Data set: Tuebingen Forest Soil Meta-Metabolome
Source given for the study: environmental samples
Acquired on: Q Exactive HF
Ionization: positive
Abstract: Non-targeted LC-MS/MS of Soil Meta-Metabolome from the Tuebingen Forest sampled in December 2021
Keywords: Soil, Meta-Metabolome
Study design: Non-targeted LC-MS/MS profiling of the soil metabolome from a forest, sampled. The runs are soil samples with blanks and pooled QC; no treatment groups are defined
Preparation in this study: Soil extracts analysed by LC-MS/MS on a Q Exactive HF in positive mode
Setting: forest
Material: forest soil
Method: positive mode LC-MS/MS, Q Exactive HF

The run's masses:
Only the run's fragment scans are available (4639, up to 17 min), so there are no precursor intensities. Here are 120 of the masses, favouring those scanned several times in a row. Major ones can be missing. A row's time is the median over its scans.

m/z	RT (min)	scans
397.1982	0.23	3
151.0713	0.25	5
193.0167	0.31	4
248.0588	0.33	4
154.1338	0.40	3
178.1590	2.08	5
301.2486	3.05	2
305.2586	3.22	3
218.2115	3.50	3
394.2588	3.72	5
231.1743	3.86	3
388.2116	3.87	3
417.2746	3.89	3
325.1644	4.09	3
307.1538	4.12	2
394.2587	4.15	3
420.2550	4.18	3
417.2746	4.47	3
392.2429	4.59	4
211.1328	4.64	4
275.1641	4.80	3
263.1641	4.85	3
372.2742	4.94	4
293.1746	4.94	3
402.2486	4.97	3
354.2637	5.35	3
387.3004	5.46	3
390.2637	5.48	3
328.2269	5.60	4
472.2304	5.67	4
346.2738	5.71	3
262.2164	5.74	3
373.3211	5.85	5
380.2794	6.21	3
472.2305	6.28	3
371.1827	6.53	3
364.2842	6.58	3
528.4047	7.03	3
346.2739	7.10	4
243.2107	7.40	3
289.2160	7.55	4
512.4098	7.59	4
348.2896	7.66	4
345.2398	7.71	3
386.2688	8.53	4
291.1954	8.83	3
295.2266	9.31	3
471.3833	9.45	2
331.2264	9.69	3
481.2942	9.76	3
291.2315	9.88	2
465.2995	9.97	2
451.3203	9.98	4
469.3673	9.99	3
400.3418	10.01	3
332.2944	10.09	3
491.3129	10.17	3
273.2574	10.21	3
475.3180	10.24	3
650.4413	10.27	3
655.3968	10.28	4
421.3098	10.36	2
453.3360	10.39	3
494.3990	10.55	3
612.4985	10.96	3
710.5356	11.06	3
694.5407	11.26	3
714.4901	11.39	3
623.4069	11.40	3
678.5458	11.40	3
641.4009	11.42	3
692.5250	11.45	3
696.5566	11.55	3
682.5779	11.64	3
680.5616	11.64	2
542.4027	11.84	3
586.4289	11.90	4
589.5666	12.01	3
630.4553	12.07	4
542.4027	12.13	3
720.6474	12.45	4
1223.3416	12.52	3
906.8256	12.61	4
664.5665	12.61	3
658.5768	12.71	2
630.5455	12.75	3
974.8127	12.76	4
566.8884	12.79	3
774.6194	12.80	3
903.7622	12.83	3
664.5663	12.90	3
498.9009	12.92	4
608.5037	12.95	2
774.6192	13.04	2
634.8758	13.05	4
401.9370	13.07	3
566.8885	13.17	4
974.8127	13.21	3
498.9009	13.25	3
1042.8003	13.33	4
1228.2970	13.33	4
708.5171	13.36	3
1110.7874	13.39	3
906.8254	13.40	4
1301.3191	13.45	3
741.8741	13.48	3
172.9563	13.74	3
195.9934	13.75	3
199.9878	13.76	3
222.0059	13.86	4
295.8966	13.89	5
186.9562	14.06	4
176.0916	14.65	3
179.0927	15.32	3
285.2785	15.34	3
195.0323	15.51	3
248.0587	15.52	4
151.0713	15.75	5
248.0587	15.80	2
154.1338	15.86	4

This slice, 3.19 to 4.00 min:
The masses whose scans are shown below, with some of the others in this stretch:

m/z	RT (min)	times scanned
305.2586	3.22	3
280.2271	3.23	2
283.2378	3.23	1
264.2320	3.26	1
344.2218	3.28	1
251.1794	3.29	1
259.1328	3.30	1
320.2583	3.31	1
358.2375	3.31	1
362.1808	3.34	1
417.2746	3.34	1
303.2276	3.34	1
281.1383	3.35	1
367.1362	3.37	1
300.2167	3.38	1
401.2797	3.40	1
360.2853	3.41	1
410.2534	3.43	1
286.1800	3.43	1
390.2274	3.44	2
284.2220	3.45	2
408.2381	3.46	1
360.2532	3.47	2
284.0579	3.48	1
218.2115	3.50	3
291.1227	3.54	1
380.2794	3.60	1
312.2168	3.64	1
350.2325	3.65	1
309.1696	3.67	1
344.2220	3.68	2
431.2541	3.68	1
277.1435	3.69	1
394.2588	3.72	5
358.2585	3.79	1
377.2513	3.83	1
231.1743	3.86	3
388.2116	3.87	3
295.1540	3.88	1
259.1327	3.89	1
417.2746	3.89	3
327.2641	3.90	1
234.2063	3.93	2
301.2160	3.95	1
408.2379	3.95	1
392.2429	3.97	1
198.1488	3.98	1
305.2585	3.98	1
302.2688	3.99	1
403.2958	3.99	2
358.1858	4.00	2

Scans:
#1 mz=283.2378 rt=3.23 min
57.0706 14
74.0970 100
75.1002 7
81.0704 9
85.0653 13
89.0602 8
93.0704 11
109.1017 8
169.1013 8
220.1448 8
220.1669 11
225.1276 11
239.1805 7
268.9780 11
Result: Low-mass fragments fit 109.1017 C8H13+, 93.0704 C7H9+, 89.0602 C4H9O2+, 85.0653 C5H9O+, 81.0704 C6H9+, 74.0970 C4H12N+. Candidate ion formulas, none certain: C16H31N2O2+, score 0.39. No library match.

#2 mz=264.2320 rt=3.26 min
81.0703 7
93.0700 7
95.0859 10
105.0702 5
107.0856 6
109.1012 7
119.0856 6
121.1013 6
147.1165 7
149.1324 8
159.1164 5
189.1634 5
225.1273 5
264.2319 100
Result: Composition C17H30NO+; not identified further. Estimated probability 0.97.
Peak formulas, by exact mass:
  81.0703: C6H9+
  93.0700: C7H9+
  95.0859: C7H11+
  105.0702: C8H9+
  107.0856: C8H11+
  109.1012: C8H13+
  119.0856: C9H11+
  149.1324: C11H17+
  189.1634: C14H21+ (loss of C3H9NO)
  264.2319: C17H30NO+ precursor

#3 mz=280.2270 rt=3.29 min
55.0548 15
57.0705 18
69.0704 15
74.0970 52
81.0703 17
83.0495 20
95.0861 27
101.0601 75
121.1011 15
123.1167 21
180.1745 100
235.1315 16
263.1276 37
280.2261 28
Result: Likely formula C17H29NO2 ([M+H]+, ion C17H30NO2+). A better scan would help confirm this. Estimated probability 0.74.
Peak formulas, by exact mass:
  55.0548: C4H7+
  57.0705: C4H9+
  69.0704: C5H9+
  74.0970: C4H12N+
  81.0703: C6H9+
  83.0495: C5H7O+
  95.0861: C7H11+
  101.0601: C5H9O2+
  180.1745: C12H22N+
  280.2261: C17H30NO2+ precursor

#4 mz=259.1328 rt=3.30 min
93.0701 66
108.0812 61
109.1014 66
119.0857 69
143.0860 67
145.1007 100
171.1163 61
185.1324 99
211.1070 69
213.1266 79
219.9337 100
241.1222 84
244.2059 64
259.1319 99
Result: Composition C16H19O3+; not identified further. Estimated probability 0.99.
Peak formulas, by exact mass:
  93.0701: C7H9+
  109.1014: C8H13+
  119.0857: C9H11+
  143.0860: C11H11+
  171.1163: C13H15+ (loss of C3H4O3)
  185.1324: C14H17+ (loss of C2H2O3)
  241.1222: C16H17O2+ (loss of H2O)
  259.1319: C16H19O3+ precursor

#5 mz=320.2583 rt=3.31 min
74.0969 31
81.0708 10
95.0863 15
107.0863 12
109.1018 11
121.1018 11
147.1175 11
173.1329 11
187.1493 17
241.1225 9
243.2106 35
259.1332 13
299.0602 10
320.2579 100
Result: Best ion formula, uncertain: C20H34NO2+. Estimated probability 0.85.
Peak formulas, by exact mass:
  74.0969: C4H12N+
  81.0708: C6H9+
  95.0863: C7H11+
  107.0863: C8H11+
  109.1018: C8H13+
  187.1493: C14H19+
  243.2106: C18H27+ (loss of C2H7NO2)
  320.2579: C20H34NO2+ precursor

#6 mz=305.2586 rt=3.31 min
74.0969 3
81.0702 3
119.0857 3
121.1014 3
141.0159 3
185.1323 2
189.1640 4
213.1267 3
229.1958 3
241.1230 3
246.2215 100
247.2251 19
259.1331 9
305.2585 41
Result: Likely formula C19H32N2O ([M+H]+, ion C19H33N2O+). Estimated probability 0.71.
Peak formulas, by exact mass:
  189.1640: C14H21+
  246.2215: C17H28N+ (loss of C2H5NO)
  305.2585: C19H33N2O+ precursor

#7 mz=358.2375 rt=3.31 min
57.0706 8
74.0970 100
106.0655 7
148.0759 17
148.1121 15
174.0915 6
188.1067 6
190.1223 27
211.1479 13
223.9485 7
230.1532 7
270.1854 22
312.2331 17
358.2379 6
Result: Tentatively CC(=O)Nc1cc2c(cc1C(C)C)CCC1C(C)(C(=O)O)CCCC21C or a related isomer (C22H31NO3, [M+H]+). Estimated probability 0.51. Likely class: Prenol lipids.
Candidates for C22H31NO3 [M+H]+, with the chance of each:
  17% CC(=O)Nc1cc2c(cc1C(C)C)CCC1C(C)(C(=O)O)CCCC21C
  83% none of these
Peak formulas, by exact mass:
  57.0706: C4H9+
  74.0970: C4H12N+
  106.0655: C7H8N+
  148.0759: C9H10NO+
  148.1121: C10H14N+
  174.0915: C11H12NO+
  188.1067: C12H14NO+
  190.1223: C12H16NO+
  211.1479: C16H19+
  270.1854: C18H24NO+ (loss of C4H8O2)
  312.2331: C21H30NO+ (loss of CH2O2)
  358.2379: C22H32NO3+ precursor

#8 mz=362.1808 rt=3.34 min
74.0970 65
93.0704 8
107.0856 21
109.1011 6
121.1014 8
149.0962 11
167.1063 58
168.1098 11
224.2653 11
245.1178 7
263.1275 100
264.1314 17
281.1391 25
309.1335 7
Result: Composition C16H28NO8+; not identified further. Estimated probability 0.95.
Peak formulas, by exact mass:
  93.0704: C7H9+
  107.0856: C8H11+
  109.1011: C8H13+
  149.0962: C10H13O+
  167.1063: C10H15O2+
  245.1178: C15H17O3+
  263.1275: C15H19O4+
  281.1391: C15H21O5+
  309.1335: C16H21O6+ (loss of 2 H2O + NH3)

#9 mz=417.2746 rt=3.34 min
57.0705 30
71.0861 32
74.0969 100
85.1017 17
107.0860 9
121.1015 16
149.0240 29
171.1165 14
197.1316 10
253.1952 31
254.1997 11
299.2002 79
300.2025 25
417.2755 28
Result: Composition C24H37N2O4+; not identified further. Another ion of the same compound would help confirm this. Estimated probability 0.91.
Peak formulas, by exact mass:
  57.0705: C4H9+
  71.0861: C5H11+
  74.0969: C4H12N+
  85.1017: C6H13+
  107.0860: C8H11+
  149.0240: C8H5O3+
  171.1165: C13H15+
  253.1952: C19H25+
  299.2002: C20H27O2+
  417.2755: C24H37N2O4+ precursor

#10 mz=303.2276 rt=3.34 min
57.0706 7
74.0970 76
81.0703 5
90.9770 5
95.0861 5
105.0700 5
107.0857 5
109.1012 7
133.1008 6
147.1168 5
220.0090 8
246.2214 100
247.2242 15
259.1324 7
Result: Low-mass fragments fit 109.1012 C8H13+, 95.0861 C7H11+, 81.0703 C6H9+, 74.0970 C4H12N+. No formula scored well. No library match.

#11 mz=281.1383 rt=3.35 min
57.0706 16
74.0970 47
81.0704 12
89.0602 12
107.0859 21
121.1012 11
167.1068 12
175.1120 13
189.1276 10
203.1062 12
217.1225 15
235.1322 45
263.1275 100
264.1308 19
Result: Likely formula C15H20O5 ([M+H]+, ion C15H21O5+). Estimated probability 0.96.
Peak formulas, by exact mass:
  57.0706: C4H9+
  81.0704: C6H9+
  89.0602: C4H9O2+
  107.0859: C8H11+
  167.1068: C10H15O2+
  175.1120: C12H15O+
  189.1276: C13H17O+ (loss of C2H4O4)
  203.1062: C13H15O2+ (loss of C2H6O3)
  217.1225: C14H17O2+ (loss of CH2O2 + H2O)
  263.1275: C15H19O4+ (loss of H2O)

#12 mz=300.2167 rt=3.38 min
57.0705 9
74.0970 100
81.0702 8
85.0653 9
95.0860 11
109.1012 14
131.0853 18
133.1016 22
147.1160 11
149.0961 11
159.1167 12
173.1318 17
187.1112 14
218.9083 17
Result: Composition C16H30NO4+; not identified further. Estimated probability 0.99.
Peak formulas, by exact mass:
  57.0705: C4H9+
  81.0702: C6H9+
  85.0653: C5H9O+
  95.0860: C7H11+
  109.1012: C8H13+
  149.0961: C10H13O+
  187.1112: C13H15O+

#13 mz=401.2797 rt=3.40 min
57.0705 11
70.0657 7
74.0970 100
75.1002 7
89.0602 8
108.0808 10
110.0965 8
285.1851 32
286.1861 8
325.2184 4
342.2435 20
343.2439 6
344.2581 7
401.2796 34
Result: Likely formula C24H36N2O3 ([M+H]+, ion C24H37N2O3+). Estimated probability 0.70.
Peak formulas, by exact mass:
  57.0705: C4H9+
  70.0657: C4H8N+
  74.0970: C4H12N+
  108.0808: C7H10N+
  110.0965: C7H12N+
  285.1851: C19H25O2+
  342.2435: C22H32NO2+ (loss of C2H5NO)
  344.2581: C22H34NO2+ (loss of C2H3NO)
  401.2796: C24H37N2O3+ precursor

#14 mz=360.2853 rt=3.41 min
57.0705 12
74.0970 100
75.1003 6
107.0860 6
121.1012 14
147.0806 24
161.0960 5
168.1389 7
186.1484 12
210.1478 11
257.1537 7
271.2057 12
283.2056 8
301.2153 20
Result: Low-mass fragments fit 168.1389 C10H18NO+, 107.0860 C8H11+, 74.0970 C4H12N+. Candidate ion formulas, none certain: C18H38N3O4+, score 0.28. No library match.

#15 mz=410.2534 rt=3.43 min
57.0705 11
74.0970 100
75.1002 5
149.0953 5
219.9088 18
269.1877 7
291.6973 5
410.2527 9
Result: Composition C22H36NO6+; not identified further. A better scan would help confirm this. Estimated probability 0.97.
Peak formulas, by exact mass:
  57.0705: C4H9+
  74.0970: C4H12N+
  410.2527: C22H36NO6+ precursor

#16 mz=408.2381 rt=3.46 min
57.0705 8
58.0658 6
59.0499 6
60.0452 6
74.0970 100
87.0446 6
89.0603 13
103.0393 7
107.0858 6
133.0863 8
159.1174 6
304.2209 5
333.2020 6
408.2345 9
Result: Best ion formula, uncertain: C22H34NO6+. Estimated probability 0.61.
Peak formulas, by exact mass:
  57.0705: C4H9+
  58.0658: C3H8N+
  59.0499: C3H7O+
  60.0452: C2H6NO+
  74.0970: C4H12N+
  87.0446: C4H7O2+
  103.0393: C4H7O3+
  107.0858: C8H11+
  408.2345: C22H34NO6+ precursor

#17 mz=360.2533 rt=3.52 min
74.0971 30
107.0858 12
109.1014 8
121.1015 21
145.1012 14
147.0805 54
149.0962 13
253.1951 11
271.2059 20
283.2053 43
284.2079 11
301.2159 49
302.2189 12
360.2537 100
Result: Composition C22H34NO3+; not identified further. Estimated probability 1.00. Likely class: Prenol lipids.
Peak formulas, by exact mass:
  74.0971: C4H12N+
  107.0858: C8H11+
  109.1014: C8H13+
  147.0805: C10H11O+
  149.0962: C10H13O+
  253.1951: C19H25+
  271.2059: C19H27O+ (loss of C3H7NO2)
  283.2053: C20H27O+ (loss of C2H7NO2)
  301.2159: C20H29O2+ (loss of C2H5NO)
  360.2537: C22H34NO3+ precursor

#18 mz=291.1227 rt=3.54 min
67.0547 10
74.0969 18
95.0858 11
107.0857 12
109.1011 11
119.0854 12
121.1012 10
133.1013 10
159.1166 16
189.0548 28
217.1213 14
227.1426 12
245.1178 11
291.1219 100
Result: Composition C16H19O5+; not identified further. Estimated probability 0.95.
Candidates for C16H18O5 [M+H]+, with the chance of each:
  28% chizhine B, CC(C)=CC1CC(CC(=O)c2cc(O)ccc2O)C(=O)O1
  72% none of these
Peak formulas, by exact mass:
  67.0547: C5H7+
  95.0858: C7H11+
  107.0857: C8H11+
  109.1011: C8H13+
  119.0854: C9H11+
  189.0548: C11H9O3+
  245.1178: C15H17O3+ (loss of CH2O2)
  291.1219: C16H19O5+ precursor

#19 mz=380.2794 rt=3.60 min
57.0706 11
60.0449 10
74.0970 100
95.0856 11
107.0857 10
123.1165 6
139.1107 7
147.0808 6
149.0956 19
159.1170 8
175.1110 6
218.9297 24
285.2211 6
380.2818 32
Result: Best ion formula, uncertain: C22H38NO4+. Estimated probability 0.80.
Candidates for C22H34O4 [M+NH4]+, with the chance of each:
  13% Annosquamosin A (terpene), CC(=O)OCC1(O)CC23CCC4C(C)(C=O)CCCC4(C)C2CCC1C3
  5% CC(=O)OCC1(O)CC23CCC1CC2C1(C)CCCC(C)(C=O)C1CC3
  82% none of these
Peak formulas, by exact mass:
  57.0706: C4H9+
  60.0449: C2H6NO+
  74.0970: C4H12N+
  95.0856: C7H11+
  107.0857: C8H11+
  147.0808: C10H11O+
  149.0956: C10H13O+
  285.2211: C20H29O+
  380.2818: C22H38NO4+ precursor

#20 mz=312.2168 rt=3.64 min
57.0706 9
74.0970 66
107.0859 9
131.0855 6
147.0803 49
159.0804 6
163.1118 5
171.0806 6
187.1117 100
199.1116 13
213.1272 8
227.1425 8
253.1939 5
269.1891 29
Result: Best ion formula, uncertain: C17H30NO4+. Some main peaks are unassigned, so the spectrum may be mixed.

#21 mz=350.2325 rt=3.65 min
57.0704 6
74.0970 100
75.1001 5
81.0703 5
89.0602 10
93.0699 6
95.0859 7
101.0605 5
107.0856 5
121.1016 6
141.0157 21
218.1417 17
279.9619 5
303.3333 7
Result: Best ion formula, uncertain: C20H32NO4+. Estimated probability 0.89.
Peak formulas, by exact mass:
  57.0704: C4H9+
  74.0970: C4H12N+
  81.0703: C6H9+
  93.0699: C7H9+
  95.0859: C7H11+
  101.0605: C5H9O2+
  107.0856: C8H11+

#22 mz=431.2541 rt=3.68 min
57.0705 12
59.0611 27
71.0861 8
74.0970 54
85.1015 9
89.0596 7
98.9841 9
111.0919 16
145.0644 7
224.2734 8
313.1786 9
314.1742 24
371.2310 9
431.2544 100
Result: Best ion formula, uncertain: C24H35N2O5+. Another ion of the same compound would help confirm this. Estimated probability 0.75.
Peak formulas, by exact mass:
  57.0705: C4H9+
  59.0611: C2H7N2+
  71.0861: C5H11+
  74.0970: C4H12N+
  85.1015: C6H13+
  111.0919: C6H11N2+
  145.0644: C10H9O+
  431.2544: C24H35N2O5+ precursor

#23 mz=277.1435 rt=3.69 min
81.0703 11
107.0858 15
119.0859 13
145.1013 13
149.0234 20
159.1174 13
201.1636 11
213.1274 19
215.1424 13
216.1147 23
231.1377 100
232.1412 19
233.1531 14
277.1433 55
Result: Likely formula C16H20O4 ([M+H]+, ion C16H21O4+). Estimated probability 0.87.
Peak formulas, by exact mass:
  81.0703: C6H9+
  107.0858: C8H11+
  119.0859: C9H11+
  149.0234: C8H5O3+
  213.1274: C15H17O+ (loss of CH2O2 + H2O)
  215.1424: C15H19O+ (loss of CH2O3)
  216.1147: C14H16O2+•
  231.1377: C15H19O2+ (loss of CH2O2)
  233.1531: C15H21O2+ (loss of CO2)
  277.1433: C16H21O4+ precursor

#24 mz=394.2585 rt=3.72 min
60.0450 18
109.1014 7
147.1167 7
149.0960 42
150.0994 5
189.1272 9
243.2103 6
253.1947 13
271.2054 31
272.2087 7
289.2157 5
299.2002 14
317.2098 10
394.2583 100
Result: Composition C22H36NO5+; not identified further. Estimated probability 1.00. Likely class: Prenol lipids.
Peak formulas, by exact mass:
  60.0450: C2H6NO+
  109.1014: C8H13+
  149.0960: C10H13O+
  189.1272: C13H17O+
  243.2103: C18H27+
  253.1947: C19H25+
  271.2054: C19H27O+
  299.2002: C20H27O2+
  394.2583: C22H36NO5+ precursor

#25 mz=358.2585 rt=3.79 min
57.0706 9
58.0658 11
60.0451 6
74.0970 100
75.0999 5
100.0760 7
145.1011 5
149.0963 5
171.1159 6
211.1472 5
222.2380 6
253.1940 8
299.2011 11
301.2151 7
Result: Best ion formula, uncertain: C19H36NO5+. Estimated probability 0.78.
Peak formulas, by exact mass:
  57.0706: C4H9+
  58.0658: C3H8N+
  60.0451: C2H6NO+
  74.0970: C4H12N+
  100.0760: C5H10NO+
  149.0963: C10H13O+

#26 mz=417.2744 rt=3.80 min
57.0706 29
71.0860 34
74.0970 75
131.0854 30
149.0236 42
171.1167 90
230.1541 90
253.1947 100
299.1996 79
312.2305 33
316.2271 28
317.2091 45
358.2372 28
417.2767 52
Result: Composition C24H37N2O4+; not identified further. Another ion of the same compound would help confirm this. Estimated probability 0.91.
Peak formulas, by exact mass:
  57.0706: C4H9+
  71.0860: C5H11+
  74.0970: C4H12N+
  149.0236: C8H5O3+
  171.1167: C13H15+
  230.1541: C15H20NO+
  253.1947: C19H25+
  316.2271: C20H30NO2+
  358.2372: C22H32NO3+ (loss of C2H5NO)
  417.2767: C24H37N2O4+ precursor

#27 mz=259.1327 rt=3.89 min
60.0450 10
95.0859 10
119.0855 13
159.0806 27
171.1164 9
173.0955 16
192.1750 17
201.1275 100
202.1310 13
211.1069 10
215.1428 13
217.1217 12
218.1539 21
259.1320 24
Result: Composition C16H19O3+; not identified further. Estimated probability 1.00.
Peak formulas, by exact mass:
  95.0859: C7H11+
  119.0855: C9H11+
  159.0806: C11H11O+
  171.1164: C13H15+ (loss of C3H4O3)
  173.0955: C12H13O+ (loss of C4H6O2)
  201.1275: C14H17O+ (loss of C2H2O2)
  215.1428: C15H19O+ (loss of CO2)
  217.1217: C14H17O2+ (loss of C2H2O)
  259.1320: C16H19O3+ precursor

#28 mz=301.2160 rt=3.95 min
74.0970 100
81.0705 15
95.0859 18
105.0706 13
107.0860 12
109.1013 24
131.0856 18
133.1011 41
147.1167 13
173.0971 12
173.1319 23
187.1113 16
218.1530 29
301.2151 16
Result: Composition C20H29O2+; not identified further. Estimated probability 1.00.
Peak formulas, by exact mass:
  81.0705: C6H9+
  95.0859: C7H11+
  105.0706: C8H9+
  107.0860: C8H11+
  109.1013: C8H13+
  173.0971: C12H13O+
  187.1113: C13H15O+
  301.2151: C20H29O2+ precursor

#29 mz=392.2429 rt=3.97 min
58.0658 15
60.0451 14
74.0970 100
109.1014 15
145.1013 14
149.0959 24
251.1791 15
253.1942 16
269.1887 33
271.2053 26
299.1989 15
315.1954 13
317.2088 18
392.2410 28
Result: Composition C22H34NO5+; not identified further. Estimated probability 1.00.
Peak formulas, by exact mass:
  58.0658: C3H8N+
  60.0451: C2H6NO+
  74.0970: C4H12N+
  109.1014: C8H13+
  149.0959: C10H13O+
  251.1791: C19H23+
  271.2053: C19H27O+
  315.1954: C20H27O3+ (loss of C2H7NO2)
  392.2410: C22H34NO5+ precursor

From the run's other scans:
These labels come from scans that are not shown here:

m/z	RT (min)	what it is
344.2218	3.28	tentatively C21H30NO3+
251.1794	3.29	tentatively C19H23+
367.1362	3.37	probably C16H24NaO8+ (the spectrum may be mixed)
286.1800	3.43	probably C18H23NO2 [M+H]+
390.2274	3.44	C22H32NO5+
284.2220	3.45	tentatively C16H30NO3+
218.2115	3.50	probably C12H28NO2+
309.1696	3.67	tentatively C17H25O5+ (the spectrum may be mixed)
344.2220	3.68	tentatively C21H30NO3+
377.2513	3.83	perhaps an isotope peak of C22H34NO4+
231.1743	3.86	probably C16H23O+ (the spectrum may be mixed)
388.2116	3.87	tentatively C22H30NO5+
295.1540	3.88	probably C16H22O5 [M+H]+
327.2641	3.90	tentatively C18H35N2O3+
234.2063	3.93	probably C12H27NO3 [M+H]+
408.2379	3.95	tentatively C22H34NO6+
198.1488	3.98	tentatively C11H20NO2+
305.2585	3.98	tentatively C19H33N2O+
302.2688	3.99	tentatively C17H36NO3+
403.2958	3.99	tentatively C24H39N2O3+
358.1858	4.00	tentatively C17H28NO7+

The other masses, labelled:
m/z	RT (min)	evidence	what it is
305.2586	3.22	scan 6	probably C19H32N2O [M+H]+
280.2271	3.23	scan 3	probably C17H29NO2 [M+H]+
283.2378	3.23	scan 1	unknown
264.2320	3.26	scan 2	C17H30NO+
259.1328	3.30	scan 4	C16H19O3+
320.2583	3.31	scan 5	tentatively C20H34NO2+
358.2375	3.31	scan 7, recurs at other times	tentatively CC(=O)Nc1cc2c(cc1C(C)C)CCC1C(C)(C(=O)O)CCCC21C or an isomer, C22H31NO3 [M+H]+ (perhaps background, or a peak's tail)
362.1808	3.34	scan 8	C16H28NO8+
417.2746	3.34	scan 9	probably C24H37N2O4+
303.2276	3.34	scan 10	unknown
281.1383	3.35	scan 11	probably C15H20O5 [M+H]+
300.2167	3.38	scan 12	C16H30NO4+
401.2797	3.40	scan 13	probably C24H36N2O3 [M+H]+
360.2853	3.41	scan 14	unknown
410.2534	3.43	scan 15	probably C22H36NO6+
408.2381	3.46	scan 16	tentatively C22H34NO6+
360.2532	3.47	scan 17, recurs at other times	C22H34NO3+ (perhaps background, or a peak's tail)
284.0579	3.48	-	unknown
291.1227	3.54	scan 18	C16H19O5+
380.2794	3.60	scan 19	tentatively C22H38NO4+
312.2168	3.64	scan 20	tentatively C17H30NO4+ (the spectrum may be mixed)
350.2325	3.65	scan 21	tentatively C20H32NO4+
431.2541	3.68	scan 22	tentatively C24H35N2O5+
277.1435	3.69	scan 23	probably C16H20O4 [M+H]+
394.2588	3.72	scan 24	C22H36NO5+
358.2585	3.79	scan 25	tentatively C19H36NO5+
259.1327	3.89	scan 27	C16H19O3+
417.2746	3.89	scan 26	probably C24H37N2O4+
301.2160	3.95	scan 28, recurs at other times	C20H29O2+ (perhaps background, or a peak's tail)
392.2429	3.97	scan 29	C22H34NO5+